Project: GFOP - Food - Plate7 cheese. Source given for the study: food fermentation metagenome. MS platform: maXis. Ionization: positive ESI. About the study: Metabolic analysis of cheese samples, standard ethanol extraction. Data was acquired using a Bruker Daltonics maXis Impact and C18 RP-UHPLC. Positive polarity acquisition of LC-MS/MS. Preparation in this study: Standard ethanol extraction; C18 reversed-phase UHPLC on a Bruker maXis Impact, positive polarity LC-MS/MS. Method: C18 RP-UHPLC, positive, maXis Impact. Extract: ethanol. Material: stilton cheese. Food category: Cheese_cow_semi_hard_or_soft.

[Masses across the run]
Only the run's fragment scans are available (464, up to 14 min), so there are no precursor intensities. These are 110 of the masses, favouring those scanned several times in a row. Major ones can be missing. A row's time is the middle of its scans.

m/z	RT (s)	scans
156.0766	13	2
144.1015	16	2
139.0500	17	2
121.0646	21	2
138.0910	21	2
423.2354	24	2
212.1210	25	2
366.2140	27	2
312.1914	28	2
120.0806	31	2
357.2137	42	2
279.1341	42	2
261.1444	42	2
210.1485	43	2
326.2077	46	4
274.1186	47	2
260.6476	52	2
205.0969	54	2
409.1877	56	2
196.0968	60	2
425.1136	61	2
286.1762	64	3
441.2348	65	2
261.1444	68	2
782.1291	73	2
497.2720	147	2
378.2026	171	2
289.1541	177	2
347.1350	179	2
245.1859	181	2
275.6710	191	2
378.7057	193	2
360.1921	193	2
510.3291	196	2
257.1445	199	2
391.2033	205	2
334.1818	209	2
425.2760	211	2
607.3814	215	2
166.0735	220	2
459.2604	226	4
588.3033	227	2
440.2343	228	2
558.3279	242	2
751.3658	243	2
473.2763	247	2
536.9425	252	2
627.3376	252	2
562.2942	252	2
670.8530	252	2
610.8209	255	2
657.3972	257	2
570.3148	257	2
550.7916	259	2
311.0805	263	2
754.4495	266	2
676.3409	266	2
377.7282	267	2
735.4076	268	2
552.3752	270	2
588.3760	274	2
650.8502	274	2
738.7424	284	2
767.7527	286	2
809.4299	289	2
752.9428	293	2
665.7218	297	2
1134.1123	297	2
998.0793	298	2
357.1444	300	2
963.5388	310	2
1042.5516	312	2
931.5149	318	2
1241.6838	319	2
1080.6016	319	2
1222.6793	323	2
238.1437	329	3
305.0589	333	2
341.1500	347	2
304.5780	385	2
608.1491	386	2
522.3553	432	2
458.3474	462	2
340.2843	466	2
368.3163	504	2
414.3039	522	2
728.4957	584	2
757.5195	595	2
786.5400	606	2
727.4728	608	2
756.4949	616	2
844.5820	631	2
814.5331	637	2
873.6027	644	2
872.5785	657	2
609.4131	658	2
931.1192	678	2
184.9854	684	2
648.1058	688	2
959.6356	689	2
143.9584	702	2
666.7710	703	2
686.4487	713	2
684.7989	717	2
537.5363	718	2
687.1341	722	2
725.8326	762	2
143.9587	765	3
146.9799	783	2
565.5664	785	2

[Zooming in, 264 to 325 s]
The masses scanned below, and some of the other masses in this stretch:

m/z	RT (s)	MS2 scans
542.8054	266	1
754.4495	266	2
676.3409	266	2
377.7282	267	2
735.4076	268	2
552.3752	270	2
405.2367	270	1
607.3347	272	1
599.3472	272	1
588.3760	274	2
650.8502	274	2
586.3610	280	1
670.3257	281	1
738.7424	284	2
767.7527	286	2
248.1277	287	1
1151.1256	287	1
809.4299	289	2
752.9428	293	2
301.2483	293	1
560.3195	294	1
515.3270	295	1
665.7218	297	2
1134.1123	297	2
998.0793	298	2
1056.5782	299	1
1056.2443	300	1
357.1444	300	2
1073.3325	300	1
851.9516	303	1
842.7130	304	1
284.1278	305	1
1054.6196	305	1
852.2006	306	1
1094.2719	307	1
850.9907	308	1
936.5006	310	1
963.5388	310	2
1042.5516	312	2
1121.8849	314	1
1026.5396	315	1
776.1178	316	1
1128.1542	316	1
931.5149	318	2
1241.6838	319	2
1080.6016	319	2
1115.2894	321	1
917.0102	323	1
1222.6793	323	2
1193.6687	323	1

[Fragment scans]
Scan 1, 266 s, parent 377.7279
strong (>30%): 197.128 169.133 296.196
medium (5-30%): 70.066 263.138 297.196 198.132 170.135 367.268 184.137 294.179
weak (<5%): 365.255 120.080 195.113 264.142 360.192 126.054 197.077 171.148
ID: By mass alone: 169.133 C9H17N2O+, 70.066 C4H8N+. Commonly read as 70.066 (proline immonium), though other structures fit.

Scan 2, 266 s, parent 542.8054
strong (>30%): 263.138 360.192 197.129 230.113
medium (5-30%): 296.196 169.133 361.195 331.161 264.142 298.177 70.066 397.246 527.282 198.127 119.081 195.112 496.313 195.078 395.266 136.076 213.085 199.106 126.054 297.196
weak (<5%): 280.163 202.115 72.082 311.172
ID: By mass alone: 136.076 C8H10NO+, 119.081 C4H11N2O2+, 70.066 C4H8N+.

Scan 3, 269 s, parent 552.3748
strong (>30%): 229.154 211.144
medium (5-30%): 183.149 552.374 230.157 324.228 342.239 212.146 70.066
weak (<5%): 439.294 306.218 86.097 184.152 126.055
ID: Likely formula C28H49N5O6 ([M+H]+, ion C28H50N5O6+).
Possible structures for C28H49N5O6 [M+H]+ (probability):
CC(C)CC(N)C(=O)N1CCCC1C(=O)NC(CC(C)C)C(=O)N1CCCC1C(=O)NC(CC(C)C)C(=O)O 0.33
CCC(C)C(N)C(=O)N1CCCC1C(=O)NC(C(=O)N1CCCC1C(=O)NC(C(=O)O)C(C)CC)C(C)CC (in silico) 0.10
other 0.57
Fragment ions:
552.374 = precursor
342.239 = C17H32N3O4+
324.228 = C17H30N3O3+
229.154 = C11H21N2O3+
211.144 = C11H19N2O2+
183.149 = C10H19N2O+
70.066 = C4H8N+

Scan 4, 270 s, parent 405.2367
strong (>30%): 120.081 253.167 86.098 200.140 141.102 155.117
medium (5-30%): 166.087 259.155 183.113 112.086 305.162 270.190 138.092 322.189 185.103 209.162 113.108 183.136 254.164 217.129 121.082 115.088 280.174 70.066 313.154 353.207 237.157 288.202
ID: By mass alone: 138.092 C8H12NO+, 120.081 C8H10N+, 113.108 C6H13N2+. Commonly read as 120.081 (phenylalanine immonium), though other structures fit.

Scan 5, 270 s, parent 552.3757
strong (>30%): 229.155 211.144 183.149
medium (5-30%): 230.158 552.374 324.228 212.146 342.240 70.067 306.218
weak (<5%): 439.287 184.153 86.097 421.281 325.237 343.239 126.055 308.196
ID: Likely formula C28H49N5O6 ([M+H]+, ion C28H50N5O6+). Class: Carboxylic acids and derivatives.
Possible structures for C28H49N5O6 [M+H]+ (probability):
CC(C)CC(N)C(=O)N1CCCC1C(=O)NC(CC(C)C)C(=O)N1CCCC1C(=O)NC(CC(C)C)C(=O)O 0.33
CCC(C)C(N)C(=O)N1CCCC1C(=O)NC(C(=O)N1CCCC1C(=O)NC(C(=O)O)C(C)CC)C(C)CC (in silico) 0.10
other 0.57
Fragment ions:
552.374 = precursor
324.228 = C17H30N3O3+
306.218 = C17H28N3O2+
229.155 = C11H21N2O3+
211.144 = C11H19N2O2+
183.149 = C10H19N2O+

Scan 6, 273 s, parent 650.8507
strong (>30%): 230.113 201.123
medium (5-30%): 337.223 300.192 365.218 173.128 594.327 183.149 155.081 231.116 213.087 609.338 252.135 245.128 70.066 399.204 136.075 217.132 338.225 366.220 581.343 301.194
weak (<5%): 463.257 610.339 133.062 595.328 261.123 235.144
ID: By mass alone: 155.081 C7H11N2O2+, 136.075 C8H10NO+, 70.066 C4H8N+.

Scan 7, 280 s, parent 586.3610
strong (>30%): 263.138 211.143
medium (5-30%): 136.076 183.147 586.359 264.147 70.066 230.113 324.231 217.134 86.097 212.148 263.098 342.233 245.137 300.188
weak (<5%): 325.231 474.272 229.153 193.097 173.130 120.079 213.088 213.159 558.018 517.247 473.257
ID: Likely formula C31H47N5O6 ([M+H]+, ion C31H48N5O6+).
Possible structures for C31H47N5O6 [M+H]+ (probability):
CC(C)CC(N)C(=O)N1CCCC1C(=O)NC(CC(C)C)C(=O)N1CCCC1C(=O)NC(Cc1ccccc1)C(=O)O 0.27
CCC(C)C(NC(=O)C1CCCN1C(=O)C(N)CC(C)C)C(=O)N1CCCC1C(=O)NC(Cc1ccccc1)C(=O)O (in silico) 0.06
CCC(C)C(N)C(=O)N1CCCC1C(=O)NC(CC(C)C)C(=O)N1CCCC1C(=O)NC(Cc1ccccc1)C(=O)O (in silico) 0.03
other 0.64
Fragment ions:
586.359 = precursor
324.231 = C22H30NO+
300.188 = C9H26N5O6+
264.147 = C14H20N2O3+•
263.138 = C12H17N5O2+•
263.098 = C8H15N4O6+
245.137 = C12H21O5+
230.113 = C9H16N3O4+
217.134 = C13H17N2O+
213.159 = C11H21N2O2+
211.143 = C9H17N5O+•
193.097 = C10H13N2O2+
136.076 = C8H10NO+
86.097 = C5H12N+

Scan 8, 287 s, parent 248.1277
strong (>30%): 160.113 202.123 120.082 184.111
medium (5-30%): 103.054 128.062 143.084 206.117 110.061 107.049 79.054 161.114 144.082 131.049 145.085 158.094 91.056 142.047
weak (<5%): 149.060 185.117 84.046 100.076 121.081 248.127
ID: Likely formula C14H17NO3 ([M+H]+, ion C14H18NO3+). Class: Carboxylic acids and derivatives.
Possible structures for C14H17NO3 [M+H]+ (probability):
2-(4-oxopent-2-en-2-ylamino)-3-phenylpropanoic acid, CC(=O)C=C(C)NC(Cc1ccccc1)C(=O)O 0.44
other 0.56
Fragment ions:
248.127 = precursor
206.117 = C12H16NO2+ (loss of C2H2O)
202.123 = C13H16NO+ (loss of CH2O2)
184.111 = C13H14N+ (loss of CH2O2 + H2O)
160.113 = C11H14N+ (loss of C3H4O3)
149.060 = C9H9O2+ (loss of C5H9NO)
145.085 = C7H13O3+ (loss of C7H5N)
131.049 = C9H7O+ (loss of C5H11NO2)
128.062 = C10H8+•
120.082 = C8H10N+ (loss of C6H8O3)
110.061 = C6H8NO+ (loss of C8H10O2)
107.049 = C7H7O+ (loss of C7H11NO2)
103.054 = C8H7+ (loss of C6H11NO3)
100.076 = C5H10NO+ (loss of C9H8O2)
79.054 = C6H7+ (loss of C8H11NO3)

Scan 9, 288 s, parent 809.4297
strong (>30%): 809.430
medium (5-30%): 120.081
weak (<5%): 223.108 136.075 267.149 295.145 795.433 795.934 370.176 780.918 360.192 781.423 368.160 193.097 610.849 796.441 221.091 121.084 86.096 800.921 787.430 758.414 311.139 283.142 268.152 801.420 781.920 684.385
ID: By mass alone: 120.081 C8H10N+, 86.096 C5H12N+. Commonly read as 120.081 (phenylalanine immonium), though other structures fit.

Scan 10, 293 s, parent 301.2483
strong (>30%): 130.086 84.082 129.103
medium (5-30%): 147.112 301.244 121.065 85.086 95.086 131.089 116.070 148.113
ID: [M+H]+, C16H32N2O3, CCCCCCCCCC(=O)NC(CCCCN)C(=O)O, Lys-C10:0 [level 2] The isomer C10:0 N-Acyl Lysine (CCCCCCCCCC(=O)NCCCCC(N)C(=O)O) fits about as well.
Fragment ions:
147.112 = C6H15N2O2+ (loss of C10H18O)
130.086 = C6H12NO2+ (loss of C10H21NO)
129.103 = C6H13N2O+ (loss of C10H20O2)
95.086 = C7H11+

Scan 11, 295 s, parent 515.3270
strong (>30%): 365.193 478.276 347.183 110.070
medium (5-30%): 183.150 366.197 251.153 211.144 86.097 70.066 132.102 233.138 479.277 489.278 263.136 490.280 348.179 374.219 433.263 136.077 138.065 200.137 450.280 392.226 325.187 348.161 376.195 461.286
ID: By mass alone: 132.102 C6H14NO2+, 86.097 C5H12N+, 70.066 C4H8N+.

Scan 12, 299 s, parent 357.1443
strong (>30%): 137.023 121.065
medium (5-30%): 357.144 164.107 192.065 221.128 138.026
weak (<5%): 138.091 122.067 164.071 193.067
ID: Likely formula C19H20N2O5 ([M+H]+, ion C19H21N2O5+).
Possible structures for C19H20N2O5 [M+H]+ (probability):
CC1OC(c2cccc(O)c2O)=NC1C(=O)NCCc1ccc(O)cc1 (in silico) 0.14
other 0.86
Fragment ions:
357.144 = precursor
221.128 = C12H17N2O2+ (loss of C7H4O3)
192.065 = C10H10NO3+ (loss of C9H11NO2)
164.107 = C10H14NO+ (loss of C9H7NO4)
138.091 = C8H12NO+
137.023 = C7H5O3+
121.065 = C8H9O+

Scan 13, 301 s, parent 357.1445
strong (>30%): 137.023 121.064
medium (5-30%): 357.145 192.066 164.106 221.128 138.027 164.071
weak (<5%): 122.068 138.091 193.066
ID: Likely formula C19H20N2O5 ([M+H]+, ion C19H21N2O5+).
Possible structures for C19H20N2O5 [M+H]+ (probability):
CC1OC(c2cccc(O)c2O)=NC1C(=O)NCCc1ccc(O)cc1 (in silico) 0.14
other 0.86
Fragment ions:
357.145 = precursor
221.128 = C12H17N2O2+ (loss of C7H4O3)
192.066 = C10H10NO3+ (loss of C9H11NO2)
164.106 = C10H14NO+ (loss of C9H7NO4)
164.071 = C9H10NO2+ (loss of C10H11NO3)
137.023 = C7H5O3+
121.064 = C8H9O+

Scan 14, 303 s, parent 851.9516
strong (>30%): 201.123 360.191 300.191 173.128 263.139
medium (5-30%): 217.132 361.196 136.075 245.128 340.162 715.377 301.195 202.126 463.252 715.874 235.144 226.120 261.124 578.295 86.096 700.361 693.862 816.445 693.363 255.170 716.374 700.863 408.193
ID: By mass alone: 173.128 C8H17N2O2+, 86.096 C5H12N+.

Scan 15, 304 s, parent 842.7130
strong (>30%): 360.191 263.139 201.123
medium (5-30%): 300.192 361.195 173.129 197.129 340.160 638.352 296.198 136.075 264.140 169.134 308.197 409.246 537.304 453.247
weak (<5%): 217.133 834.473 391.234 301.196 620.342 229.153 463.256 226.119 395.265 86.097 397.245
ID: By mass alone: 173.129 C8H17N2O2+, 169.134 C9H17N2O+, 136.075 C8H10NO+.

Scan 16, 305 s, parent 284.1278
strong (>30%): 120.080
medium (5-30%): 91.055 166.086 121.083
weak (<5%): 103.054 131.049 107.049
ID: [M+H]+ of C17H17NO3; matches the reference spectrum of O=C(Cc1ccccc1)NC(Cc1ccccc1)C(=O)O.
Fragment ions:
166.086 = C9H12NO2+ (loss of C8H6O)
131.049 = C9H7O+ (loss of C8H11NO2)
120.080 = C8H10N+ phenylalanine immonium
107.049 = C7H7O+ (loss of C10H11NO2)
103.054 = C8H7+ (loss of C9H11NO3)
91.055 = C7H7+ benzyl/tropylium

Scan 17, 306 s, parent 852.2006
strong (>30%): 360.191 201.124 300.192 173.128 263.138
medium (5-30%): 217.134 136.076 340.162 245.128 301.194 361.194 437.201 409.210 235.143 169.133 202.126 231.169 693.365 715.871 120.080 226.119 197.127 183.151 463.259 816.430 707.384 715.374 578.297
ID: By mass alone: 136.076 C8H10NO+. Commonly read as 136.076 (tyrosine immonium), though other structures fit.

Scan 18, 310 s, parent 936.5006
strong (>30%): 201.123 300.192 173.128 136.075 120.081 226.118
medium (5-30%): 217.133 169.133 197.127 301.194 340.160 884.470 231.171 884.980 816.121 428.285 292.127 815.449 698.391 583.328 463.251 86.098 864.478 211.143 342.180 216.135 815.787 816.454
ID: By mass alone: 169.133 C9H17N2O+, 120.081 C8H10N+. Commonly read as 120.081 (phenylalanine immonium), though other structures fit.

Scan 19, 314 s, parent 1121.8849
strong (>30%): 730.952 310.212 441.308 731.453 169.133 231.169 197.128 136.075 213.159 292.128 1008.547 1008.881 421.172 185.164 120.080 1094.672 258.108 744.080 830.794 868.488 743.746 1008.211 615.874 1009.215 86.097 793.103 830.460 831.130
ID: By mass alone: 169.133 C9H17N2O+, 136.075 C8H10NO+, 120.080 C8H10N+, 86.097 C5H12N+. Commonly read as 136.075 (tyrosine immonium), 120.080 (phenylalanine immonium), 86.097 (leucine or isoleucine immonium), though other structures fit.

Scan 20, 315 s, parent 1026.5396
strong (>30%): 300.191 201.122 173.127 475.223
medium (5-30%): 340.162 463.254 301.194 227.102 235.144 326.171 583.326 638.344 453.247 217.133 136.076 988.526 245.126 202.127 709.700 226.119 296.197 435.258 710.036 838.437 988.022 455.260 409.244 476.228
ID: By mass alone: 136.076 C8H10NO+.

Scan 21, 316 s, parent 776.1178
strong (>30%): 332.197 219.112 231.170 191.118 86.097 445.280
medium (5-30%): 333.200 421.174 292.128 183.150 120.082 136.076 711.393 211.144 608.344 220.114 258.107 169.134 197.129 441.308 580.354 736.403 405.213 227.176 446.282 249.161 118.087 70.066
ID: By mass alone: 169.134 C9H17N2O+, 136.076 C8H10NO+, 118.087 C5H12NO2+, 86.097 C5H12N+. Commonly read as 86.097 (leucine or isoleucine immonium), though other structures fit.

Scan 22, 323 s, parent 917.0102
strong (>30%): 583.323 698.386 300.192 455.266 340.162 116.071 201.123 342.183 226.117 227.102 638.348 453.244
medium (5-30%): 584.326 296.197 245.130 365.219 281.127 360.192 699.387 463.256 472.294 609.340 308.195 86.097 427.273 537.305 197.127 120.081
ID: By mass alone: 120.081 C8H10N+, 116.071 C5H10NO2+. Commonly read as 120.081 (phenylalanine immonium), though other structures fit.

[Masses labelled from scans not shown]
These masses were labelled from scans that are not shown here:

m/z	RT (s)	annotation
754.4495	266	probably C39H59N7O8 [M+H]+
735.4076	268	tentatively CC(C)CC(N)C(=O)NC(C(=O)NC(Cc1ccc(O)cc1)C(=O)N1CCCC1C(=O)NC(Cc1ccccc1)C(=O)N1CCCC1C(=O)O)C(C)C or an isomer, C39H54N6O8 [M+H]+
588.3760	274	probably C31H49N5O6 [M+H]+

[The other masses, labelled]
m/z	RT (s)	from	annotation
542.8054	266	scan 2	not assigned
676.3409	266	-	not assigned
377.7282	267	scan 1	not assigned
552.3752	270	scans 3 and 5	probably C28H49N5O6 [M+H]+
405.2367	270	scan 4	not assigned
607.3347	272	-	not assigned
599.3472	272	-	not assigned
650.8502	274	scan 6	not assigned
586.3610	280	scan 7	probably C31H47N5O6 [M+H]+
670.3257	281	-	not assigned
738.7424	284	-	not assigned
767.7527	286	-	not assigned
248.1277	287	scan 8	probably C14H17NO3 [M+H]+
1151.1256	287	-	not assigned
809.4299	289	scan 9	not assigned
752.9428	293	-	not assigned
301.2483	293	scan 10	putatively Lys-C10:0 or an isomer, C16H32N2O3 [M+H]+
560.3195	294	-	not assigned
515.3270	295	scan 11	not assigned
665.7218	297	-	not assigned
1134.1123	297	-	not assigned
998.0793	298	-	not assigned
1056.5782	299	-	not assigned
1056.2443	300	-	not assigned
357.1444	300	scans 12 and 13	probably C19H20N2O5 [M+H]+
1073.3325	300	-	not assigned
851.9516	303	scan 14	not assigned
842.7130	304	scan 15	not assigned
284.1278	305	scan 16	putatively O=C(Cc1ccccc1)NC(Cc1ccccc1)C(=O)O, C17H17NO3 [M+H]+
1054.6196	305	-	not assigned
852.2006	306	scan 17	not assigned
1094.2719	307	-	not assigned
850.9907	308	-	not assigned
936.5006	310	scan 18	not assigned
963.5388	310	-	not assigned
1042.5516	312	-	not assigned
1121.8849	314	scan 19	not assigned
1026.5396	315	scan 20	not assigned
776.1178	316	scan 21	not assigned
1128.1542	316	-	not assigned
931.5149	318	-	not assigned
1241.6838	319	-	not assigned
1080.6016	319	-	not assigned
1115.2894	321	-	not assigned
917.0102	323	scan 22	not assigned
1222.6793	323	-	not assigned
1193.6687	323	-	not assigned